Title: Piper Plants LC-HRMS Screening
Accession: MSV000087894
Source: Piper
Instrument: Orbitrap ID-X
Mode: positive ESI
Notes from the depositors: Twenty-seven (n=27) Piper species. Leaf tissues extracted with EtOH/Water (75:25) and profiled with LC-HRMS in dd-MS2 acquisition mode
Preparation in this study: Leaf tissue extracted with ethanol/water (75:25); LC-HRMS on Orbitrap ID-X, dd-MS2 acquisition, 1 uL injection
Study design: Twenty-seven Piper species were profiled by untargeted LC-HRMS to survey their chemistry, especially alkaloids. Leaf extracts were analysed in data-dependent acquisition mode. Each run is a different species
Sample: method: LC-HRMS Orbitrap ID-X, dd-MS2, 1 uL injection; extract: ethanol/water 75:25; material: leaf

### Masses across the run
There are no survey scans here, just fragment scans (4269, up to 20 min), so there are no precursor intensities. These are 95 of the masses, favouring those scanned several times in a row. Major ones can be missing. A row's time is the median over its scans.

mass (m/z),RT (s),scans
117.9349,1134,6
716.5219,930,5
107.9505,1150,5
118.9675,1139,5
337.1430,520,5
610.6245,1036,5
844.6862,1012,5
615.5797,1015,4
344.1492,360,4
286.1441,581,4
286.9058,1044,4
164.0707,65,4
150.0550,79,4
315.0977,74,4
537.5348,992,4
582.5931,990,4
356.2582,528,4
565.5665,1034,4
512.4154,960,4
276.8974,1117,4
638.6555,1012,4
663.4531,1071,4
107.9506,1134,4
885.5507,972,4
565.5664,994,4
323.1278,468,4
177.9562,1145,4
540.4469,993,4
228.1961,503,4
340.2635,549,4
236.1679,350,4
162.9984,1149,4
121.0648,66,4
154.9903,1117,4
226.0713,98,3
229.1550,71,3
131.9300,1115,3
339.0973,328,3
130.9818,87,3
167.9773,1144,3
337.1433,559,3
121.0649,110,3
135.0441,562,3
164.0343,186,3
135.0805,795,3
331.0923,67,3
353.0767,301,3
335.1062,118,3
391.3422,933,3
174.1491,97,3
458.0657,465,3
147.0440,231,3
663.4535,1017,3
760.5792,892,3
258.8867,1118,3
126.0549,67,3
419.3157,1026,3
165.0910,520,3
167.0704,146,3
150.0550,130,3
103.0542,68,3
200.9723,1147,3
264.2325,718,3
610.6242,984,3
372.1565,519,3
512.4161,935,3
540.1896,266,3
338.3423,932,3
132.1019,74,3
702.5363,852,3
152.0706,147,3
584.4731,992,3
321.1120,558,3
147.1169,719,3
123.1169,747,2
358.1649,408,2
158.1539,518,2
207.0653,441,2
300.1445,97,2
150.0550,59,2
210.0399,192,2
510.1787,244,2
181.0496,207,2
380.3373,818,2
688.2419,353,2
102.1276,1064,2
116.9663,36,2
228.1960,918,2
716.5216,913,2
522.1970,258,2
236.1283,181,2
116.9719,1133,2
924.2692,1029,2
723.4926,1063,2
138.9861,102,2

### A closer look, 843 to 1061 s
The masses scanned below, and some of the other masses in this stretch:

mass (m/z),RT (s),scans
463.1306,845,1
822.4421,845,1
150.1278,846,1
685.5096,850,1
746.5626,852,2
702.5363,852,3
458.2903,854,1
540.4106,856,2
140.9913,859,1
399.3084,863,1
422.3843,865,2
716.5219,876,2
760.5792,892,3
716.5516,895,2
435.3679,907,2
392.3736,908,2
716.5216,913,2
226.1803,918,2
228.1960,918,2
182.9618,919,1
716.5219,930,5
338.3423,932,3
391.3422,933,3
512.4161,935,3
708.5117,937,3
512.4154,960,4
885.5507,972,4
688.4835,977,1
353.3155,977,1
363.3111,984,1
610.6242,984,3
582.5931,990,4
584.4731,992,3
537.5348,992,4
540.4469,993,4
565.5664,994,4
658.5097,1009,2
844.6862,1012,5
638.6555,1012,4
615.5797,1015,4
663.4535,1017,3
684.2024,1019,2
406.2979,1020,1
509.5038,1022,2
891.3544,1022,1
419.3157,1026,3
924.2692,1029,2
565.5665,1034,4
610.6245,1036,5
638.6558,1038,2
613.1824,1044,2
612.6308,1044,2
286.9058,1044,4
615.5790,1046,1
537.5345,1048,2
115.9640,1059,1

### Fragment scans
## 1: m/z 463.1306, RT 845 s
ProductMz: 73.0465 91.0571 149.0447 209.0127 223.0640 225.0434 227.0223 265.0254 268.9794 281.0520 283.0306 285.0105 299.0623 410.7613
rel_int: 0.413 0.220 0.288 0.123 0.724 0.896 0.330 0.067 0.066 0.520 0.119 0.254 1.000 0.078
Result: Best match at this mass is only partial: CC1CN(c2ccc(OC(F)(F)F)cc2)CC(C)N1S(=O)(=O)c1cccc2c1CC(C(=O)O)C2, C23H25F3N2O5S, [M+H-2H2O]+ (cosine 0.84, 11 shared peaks). No confident formula.

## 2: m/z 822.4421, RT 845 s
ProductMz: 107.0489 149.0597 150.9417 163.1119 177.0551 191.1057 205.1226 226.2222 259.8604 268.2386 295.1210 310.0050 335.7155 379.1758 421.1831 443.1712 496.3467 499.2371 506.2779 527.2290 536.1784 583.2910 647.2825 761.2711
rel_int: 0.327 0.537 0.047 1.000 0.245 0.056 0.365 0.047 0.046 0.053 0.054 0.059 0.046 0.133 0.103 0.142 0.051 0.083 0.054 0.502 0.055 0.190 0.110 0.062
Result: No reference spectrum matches. No confident formula. By mass alone: 163.1119 C11H15O+, 107.0489 C7H7O+.

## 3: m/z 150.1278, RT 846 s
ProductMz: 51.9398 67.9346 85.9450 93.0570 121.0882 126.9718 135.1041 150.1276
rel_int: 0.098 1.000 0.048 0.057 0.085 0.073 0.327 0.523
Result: Composition C10H16N+; not identified further. Much of the strong signal is not assigned to this ion.

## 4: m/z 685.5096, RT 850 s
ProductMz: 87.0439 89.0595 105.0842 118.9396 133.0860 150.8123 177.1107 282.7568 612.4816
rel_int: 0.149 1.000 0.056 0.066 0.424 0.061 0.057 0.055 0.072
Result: Ion formula probably C35H73O12+. Another ion of the same compound would help confirm this. Estimated probability 0.71.
Assigned peaks: 87.0439 C4H7O2+; 89.0595 C4H9O2+; 133.0860 C6H13O3+

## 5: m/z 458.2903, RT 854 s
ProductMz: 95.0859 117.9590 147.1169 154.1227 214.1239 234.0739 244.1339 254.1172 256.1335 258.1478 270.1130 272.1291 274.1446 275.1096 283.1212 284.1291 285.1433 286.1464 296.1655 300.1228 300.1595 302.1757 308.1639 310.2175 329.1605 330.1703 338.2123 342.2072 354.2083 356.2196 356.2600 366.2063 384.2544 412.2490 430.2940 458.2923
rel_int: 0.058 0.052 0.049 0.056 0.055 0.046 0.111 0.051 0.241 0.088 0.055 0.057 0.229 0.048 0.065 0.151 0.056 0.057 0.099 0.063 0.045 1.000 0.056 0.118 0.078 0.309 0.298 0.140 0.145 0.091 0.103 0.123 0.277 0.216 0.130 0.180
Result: Ion formula probably C27H40NO5+. Estimated probability 0.88.
Assigned peaks: 95.0859 C7H11+; 147.1169 C11H15+; 154.1227 C9H16NO+; 254.1172 C16H16NO2+; 256.1335 C16H18NO2+; 258.1478 C16H20NO2+; 270.1130 C16H16NO3+; 300.1228 C17H18NO4+; 300.1595 C18H22NO3+; 302.1757 C18H24NO3+; 330.1703 C19H24NO4+; 412.2490 C25H34NO4+; 430.2940 C26H40NO4+; 458.2923 precursor

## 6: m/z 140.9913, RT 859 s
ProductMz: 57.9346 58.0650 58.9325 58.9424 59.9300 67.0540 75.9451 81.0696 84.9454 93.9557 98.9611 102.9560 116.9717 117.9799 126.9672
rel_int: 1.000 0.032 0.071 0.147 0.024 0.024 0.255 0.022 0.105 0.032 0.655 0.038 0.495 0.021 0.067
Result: Reads as inorganic or metal-containing ion. Estimated probability 0.80.

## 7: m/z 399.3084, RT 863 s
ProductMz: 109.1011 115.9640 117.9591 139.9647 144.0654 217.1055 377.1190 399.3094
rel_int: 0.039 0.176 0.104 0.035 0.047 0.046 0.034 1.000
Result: Composition C21H44NaO5+; not identified further. Another ion of the same compound would help confirm this.

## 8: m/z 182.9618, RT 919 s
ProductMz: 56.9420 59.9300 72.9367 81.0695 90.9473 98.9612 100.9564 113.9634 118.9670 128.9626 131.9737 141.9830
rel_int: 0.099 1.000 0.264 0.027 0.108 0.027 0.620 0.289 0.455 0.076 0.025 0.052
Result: Reads as inorganic or metal-containing ion. Estimated probability 0.80.

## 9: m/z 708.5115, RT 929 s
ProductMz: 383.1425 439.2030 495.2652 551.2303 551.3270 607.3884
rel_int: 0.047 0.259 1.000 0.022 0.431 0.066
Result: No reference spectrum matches. Tentative formulas, best first: C44H71NO4P+ 0.18.

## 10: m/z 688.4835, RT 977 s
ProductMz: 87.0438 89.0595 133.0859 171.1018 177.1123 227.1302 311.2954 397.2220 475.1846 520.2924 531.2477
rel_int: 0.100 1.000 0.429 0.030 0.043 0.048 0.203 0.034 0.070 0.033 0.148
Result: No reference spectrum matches. Tentative formulas, best first: C33H70NO13+ 0.23. By mass alone: 133.0859 C6H13O3+, 89.0595 C4H9O2+, 87.0438 C4H7O2+. Often a marker: 133.0859 (polyethylene glycol unit), 89.0595 (polyethylene glycol unit); isomers are possible.

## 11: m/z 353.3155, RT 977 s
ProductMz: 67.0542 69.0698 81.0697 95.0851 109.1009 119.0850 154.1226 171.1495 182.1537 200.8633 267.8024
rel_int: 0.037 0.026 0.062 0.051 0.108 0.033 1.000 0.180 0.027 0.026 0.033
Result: Ion C21H41N2O2+, likely [M+H]+ of C21H40N2O2; structure open. Estimated probability 0.88.
Assigned peaks: 81.0697 C6H9+; 95.0851 C7H11+; 109.1009 C8H13+; 154.1226 C9H16NO+; 171.1495 C9H19N2O+

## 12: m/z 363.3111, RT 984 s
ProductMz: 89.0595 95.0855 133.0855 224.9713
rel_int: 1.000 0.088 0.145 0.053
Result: Likely 3,6,9,12-Tetraoxatetracosan-1-ol, CCCCCCCCCCCCOCCOCCOCCOCCO or a close isomer (C20H42O5, [M+H]+). Estimated probability 0.81. Class: Organooxygen compounds.
Assigned peaks: 95.0855 C7H11+
Ranked candidates for C20H42O5 [M+H]+: 3,6,9,12-Tetraoxatetracosan-1-ol, CCCCCCCCCCCCOCCOCCOCCOCCO (43%); 1-[2-[2-[2-(2-hexoxyethoxy)ethoxy]ethoxy]ethoxy]hexane, CCCCCCOCCOCCOCCOCCOCCCCCC (13%); 1-[2-[2-[2-(2-pentoxyethoxy)ethoxy]ethoxy]ethoxy]heptane, CCCCCCCOCCOCCOCCOCCOCCCCC (12%); 2-[2-[2-[2-(4-methylundecoxy)ethoxy]ethoxy]ethoxy]ethanol, CCCCCCCC(C)CCCOCCOCCOCCOCCO (5%); 2-[2-[2-[2-(5-methylundecoxy)ethoxy]ethoxy]ethoxy]ethanol, CCCCCCC(C)CCCCOCCOCCOCCOCCO (4%); other (23%)

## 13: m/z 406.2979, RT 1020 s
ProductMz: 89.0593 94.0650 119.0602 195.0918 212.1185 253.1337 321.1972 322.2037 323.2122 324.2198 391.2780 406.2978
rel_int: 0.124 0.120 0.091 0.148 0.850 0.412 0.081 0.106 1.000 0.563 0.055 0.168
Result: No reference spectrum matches. Tentative formulas, best first: C21H44NO4S+ 0.17. By mass alone: 119.0602 C7H7N2+, 94.0650 C6H8N+, 89.0593 C4H9O2+.

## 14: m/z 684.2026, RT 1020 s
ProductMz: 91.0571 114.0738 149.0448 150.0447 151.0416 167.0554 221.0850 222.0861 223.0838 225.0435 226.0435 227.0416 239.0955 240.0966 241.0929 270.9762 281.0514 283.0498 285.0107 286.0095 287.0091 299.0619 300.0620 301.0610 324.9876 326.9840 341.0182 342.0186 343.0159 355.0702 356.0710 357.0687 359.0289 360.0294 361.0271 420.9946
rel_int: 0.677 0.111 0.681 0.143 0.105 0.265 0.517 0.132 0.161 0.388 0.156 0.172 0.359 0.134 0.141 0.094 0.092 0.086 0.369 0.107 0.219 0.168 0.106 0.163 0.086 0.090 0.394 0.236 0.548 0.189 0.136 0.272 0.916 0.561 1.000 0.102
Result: Reads as siloxane background ion. This scan alone may not settle the call. Estimated probability 0.93.

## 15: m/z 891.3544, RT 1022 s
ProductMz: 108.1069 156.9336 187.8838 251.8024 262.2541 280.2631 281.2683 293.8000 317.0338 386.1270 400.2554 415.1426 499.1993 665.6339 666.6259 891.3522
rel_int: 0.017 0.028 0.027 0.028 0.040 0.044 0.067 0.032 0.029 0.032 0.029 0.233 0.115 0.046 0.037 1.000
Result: Ion C53H58NaO7P2+, likely [M+Na]+ of C53H58O7P2; structure open. Another ion of the same compound would help confirm this. Estimated probability 0.74.

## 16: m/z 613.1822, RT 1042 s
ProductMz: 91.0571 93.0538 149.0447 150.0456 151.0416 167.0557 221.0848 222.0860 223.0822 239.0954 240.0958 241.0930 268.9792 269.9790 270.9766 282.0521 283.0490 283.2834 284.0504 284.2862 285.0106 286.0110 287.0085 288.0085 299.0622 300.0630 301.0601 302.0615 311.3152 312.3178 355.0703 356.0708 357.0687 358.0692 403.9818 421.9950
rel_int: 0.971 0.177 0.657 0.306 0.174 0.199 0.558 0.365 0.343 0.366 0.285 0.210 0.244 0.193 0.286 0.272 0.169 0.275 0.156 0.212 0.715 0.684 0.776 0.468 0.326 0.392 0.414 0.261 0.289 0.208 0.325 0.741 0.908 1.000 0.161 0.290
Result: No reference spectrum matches. No confident formula. By mass alone: 167.0557 C6H7N4O2+, 93.0538 C3H9O3+.

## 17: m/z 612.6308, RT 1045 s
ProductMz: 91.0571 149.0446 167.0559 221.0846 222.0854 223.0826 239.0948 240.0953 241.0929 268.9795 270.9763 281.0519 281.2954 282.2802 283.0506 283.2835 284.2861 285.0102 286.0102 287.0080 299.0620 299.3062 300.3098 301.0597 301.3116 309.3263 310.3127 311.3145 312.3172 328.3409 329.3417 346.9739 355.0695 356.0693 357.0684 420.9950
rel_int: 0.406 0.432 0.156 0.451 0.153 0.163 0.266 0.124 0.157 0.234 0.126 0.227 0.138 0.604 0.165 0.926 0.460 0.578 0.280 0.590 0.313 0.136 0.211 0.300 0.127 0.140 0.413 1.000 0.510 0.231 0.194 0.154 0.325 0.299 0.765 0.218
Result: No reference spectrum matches. No confident formula. By mass alone: 167.0559 C6H7N4O2+.

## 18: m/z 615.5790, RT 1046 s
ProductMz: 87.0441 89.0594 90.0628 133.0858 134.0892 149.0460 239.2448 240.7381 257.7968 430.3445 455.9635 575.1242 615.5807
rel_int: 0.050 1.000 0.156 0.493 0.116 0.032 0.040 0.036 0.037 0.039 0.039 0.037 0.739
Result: Tentatively CCCCCCCCCCCCCCCCCC(=O)NCCNC(=O)CCCCCCCCCCCCCCCCC or a related isomer (C38H76N2O2, [M+Na]+). Another ion of the same compound would help confirm this. Estimated probability 0.57.
Assigned peaks: 87.0441 C4H7O2+; 615.5807 precursor

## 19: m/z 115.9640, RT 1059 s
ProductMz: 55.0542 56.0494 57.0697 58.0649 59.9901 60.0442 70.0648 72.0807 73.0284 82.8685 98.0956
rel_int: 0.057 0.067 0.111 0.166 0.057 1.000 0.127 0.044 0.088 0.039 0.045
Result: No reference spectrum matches. No confident formula.

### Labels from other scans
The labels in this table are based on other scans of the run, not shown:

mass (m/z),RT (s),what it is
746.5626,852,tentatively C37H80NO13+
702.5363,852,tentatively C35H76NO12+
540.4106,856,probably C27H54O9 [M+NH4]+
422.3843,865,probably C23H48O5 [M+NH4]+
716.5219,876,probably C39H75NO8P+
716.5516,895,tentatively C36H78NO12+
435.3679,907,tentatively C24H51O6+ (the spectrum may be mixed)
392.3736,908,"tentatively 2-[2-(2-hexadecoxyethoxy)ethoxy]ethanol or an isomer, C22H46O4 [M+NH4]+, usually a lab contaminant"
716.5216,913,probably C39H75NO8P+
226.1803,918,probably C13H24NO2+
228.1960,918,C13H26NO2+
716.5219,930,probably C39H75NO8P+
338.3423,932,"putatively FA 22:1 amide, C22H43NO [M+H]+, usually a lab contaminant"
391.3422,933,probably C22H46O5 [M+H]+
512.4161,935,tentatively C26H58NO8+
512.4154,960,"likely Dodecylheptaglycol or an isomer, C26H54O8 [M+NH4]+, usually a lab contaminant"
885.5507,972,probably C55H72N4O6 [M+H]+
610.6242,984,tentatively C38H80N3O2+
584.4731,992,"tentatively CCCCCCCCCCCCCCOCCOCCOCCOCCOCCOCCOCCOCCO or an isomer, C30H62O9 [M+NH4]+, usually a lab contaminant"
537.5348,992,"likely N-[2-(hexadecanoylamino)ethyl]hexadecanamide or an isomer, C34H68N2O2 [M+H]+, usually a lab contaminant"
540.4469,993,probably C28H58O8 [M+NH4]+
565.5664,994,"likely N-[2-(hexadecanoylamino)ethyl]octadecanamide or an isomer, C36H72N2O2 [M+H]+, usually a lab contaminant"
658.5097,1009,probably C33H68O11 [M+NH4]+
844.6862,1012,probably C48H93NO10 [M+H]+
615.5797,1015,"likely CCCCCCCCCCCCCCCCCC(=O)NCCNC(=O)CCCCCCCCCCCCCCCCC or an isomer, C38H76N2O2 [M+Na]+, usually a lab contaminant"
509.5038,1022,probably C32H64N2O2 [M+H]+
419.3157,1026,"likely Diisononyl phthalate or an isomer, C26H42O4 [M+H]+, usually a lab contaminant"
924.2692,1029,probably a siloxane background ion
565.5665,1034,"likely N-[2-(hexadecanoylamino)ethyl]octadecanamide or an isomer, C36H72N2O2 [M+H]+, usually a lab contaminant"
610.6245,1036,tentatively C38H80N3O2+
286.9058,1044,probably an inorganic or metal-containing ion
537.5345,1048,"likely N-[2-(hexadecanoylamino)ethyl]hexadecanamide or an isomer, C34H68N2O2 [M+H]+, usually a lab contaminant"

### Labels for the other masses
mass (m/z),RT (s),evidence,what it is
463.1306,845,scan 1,not assigned
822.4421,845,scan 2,not assigned
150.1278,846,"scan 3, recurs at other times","probably C10H16N+ (the spectrum may be mixed) (perhaps background, or a peak's tail)"
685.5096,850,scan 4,tentatively C35H73O12+
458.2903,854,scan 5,tentatively C27H40NO5+
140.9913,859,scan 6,probably an inorganic or metal-containing ion
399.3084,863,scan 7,probably C21H44NaO5+
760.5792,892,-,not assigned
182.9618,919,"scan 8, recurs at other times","probably an inorganic or metal-containing ion (perhaps background, or a peak's tail)"
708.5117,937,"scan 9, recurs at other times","not assigned (perhaps background, or a peak's tail)"
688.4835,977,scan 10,not assigned
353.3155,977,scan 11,probably C21H40N2O2 [M+H]+
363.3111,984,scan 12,"likely 3,6,9,12-Tetraoxatetracosan-1-ol or an isomer, C20H42O5 [M+H]+, usually a lab contaminant"
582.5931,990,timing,"probably [M+NH4]+ of the molecule that gives 565.5664 (likely N-[2-(hexadecanoylamino)ethyl]octadecanamide or an isomer), usually a lab contaminant"
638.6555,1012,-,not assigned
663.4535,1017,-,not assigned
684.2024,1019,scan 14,probably a siloxane background ion
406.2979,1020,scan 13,not assigned
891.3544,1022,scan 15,probably C53H58O7P2 [M+Na]+
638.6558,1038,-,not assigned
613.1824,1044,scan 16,not assigned
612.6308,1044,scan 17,not assigned
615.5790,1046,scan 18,"tentatively CCCCCCCCCCCCCCCCCC(=O)NCCNC(=O)CCCCCCCCCCCCCCCCC or an isomer, C38H76N2O2 [M+Na]+, usually a lab contaminant"
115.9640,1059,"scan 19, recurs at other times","not assigned (perhaps background, or a peak's tail)"

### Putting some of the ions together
- At 994 s, 2 masses probably come from one molecule, likely N-[2-(hexadecanoylamino)ethyl]octadecanamide or an isomer (C36H72N2O2), usually a lab contaminant: 565.5664 [M+H]+ and 582.5931 [M+NH4]+.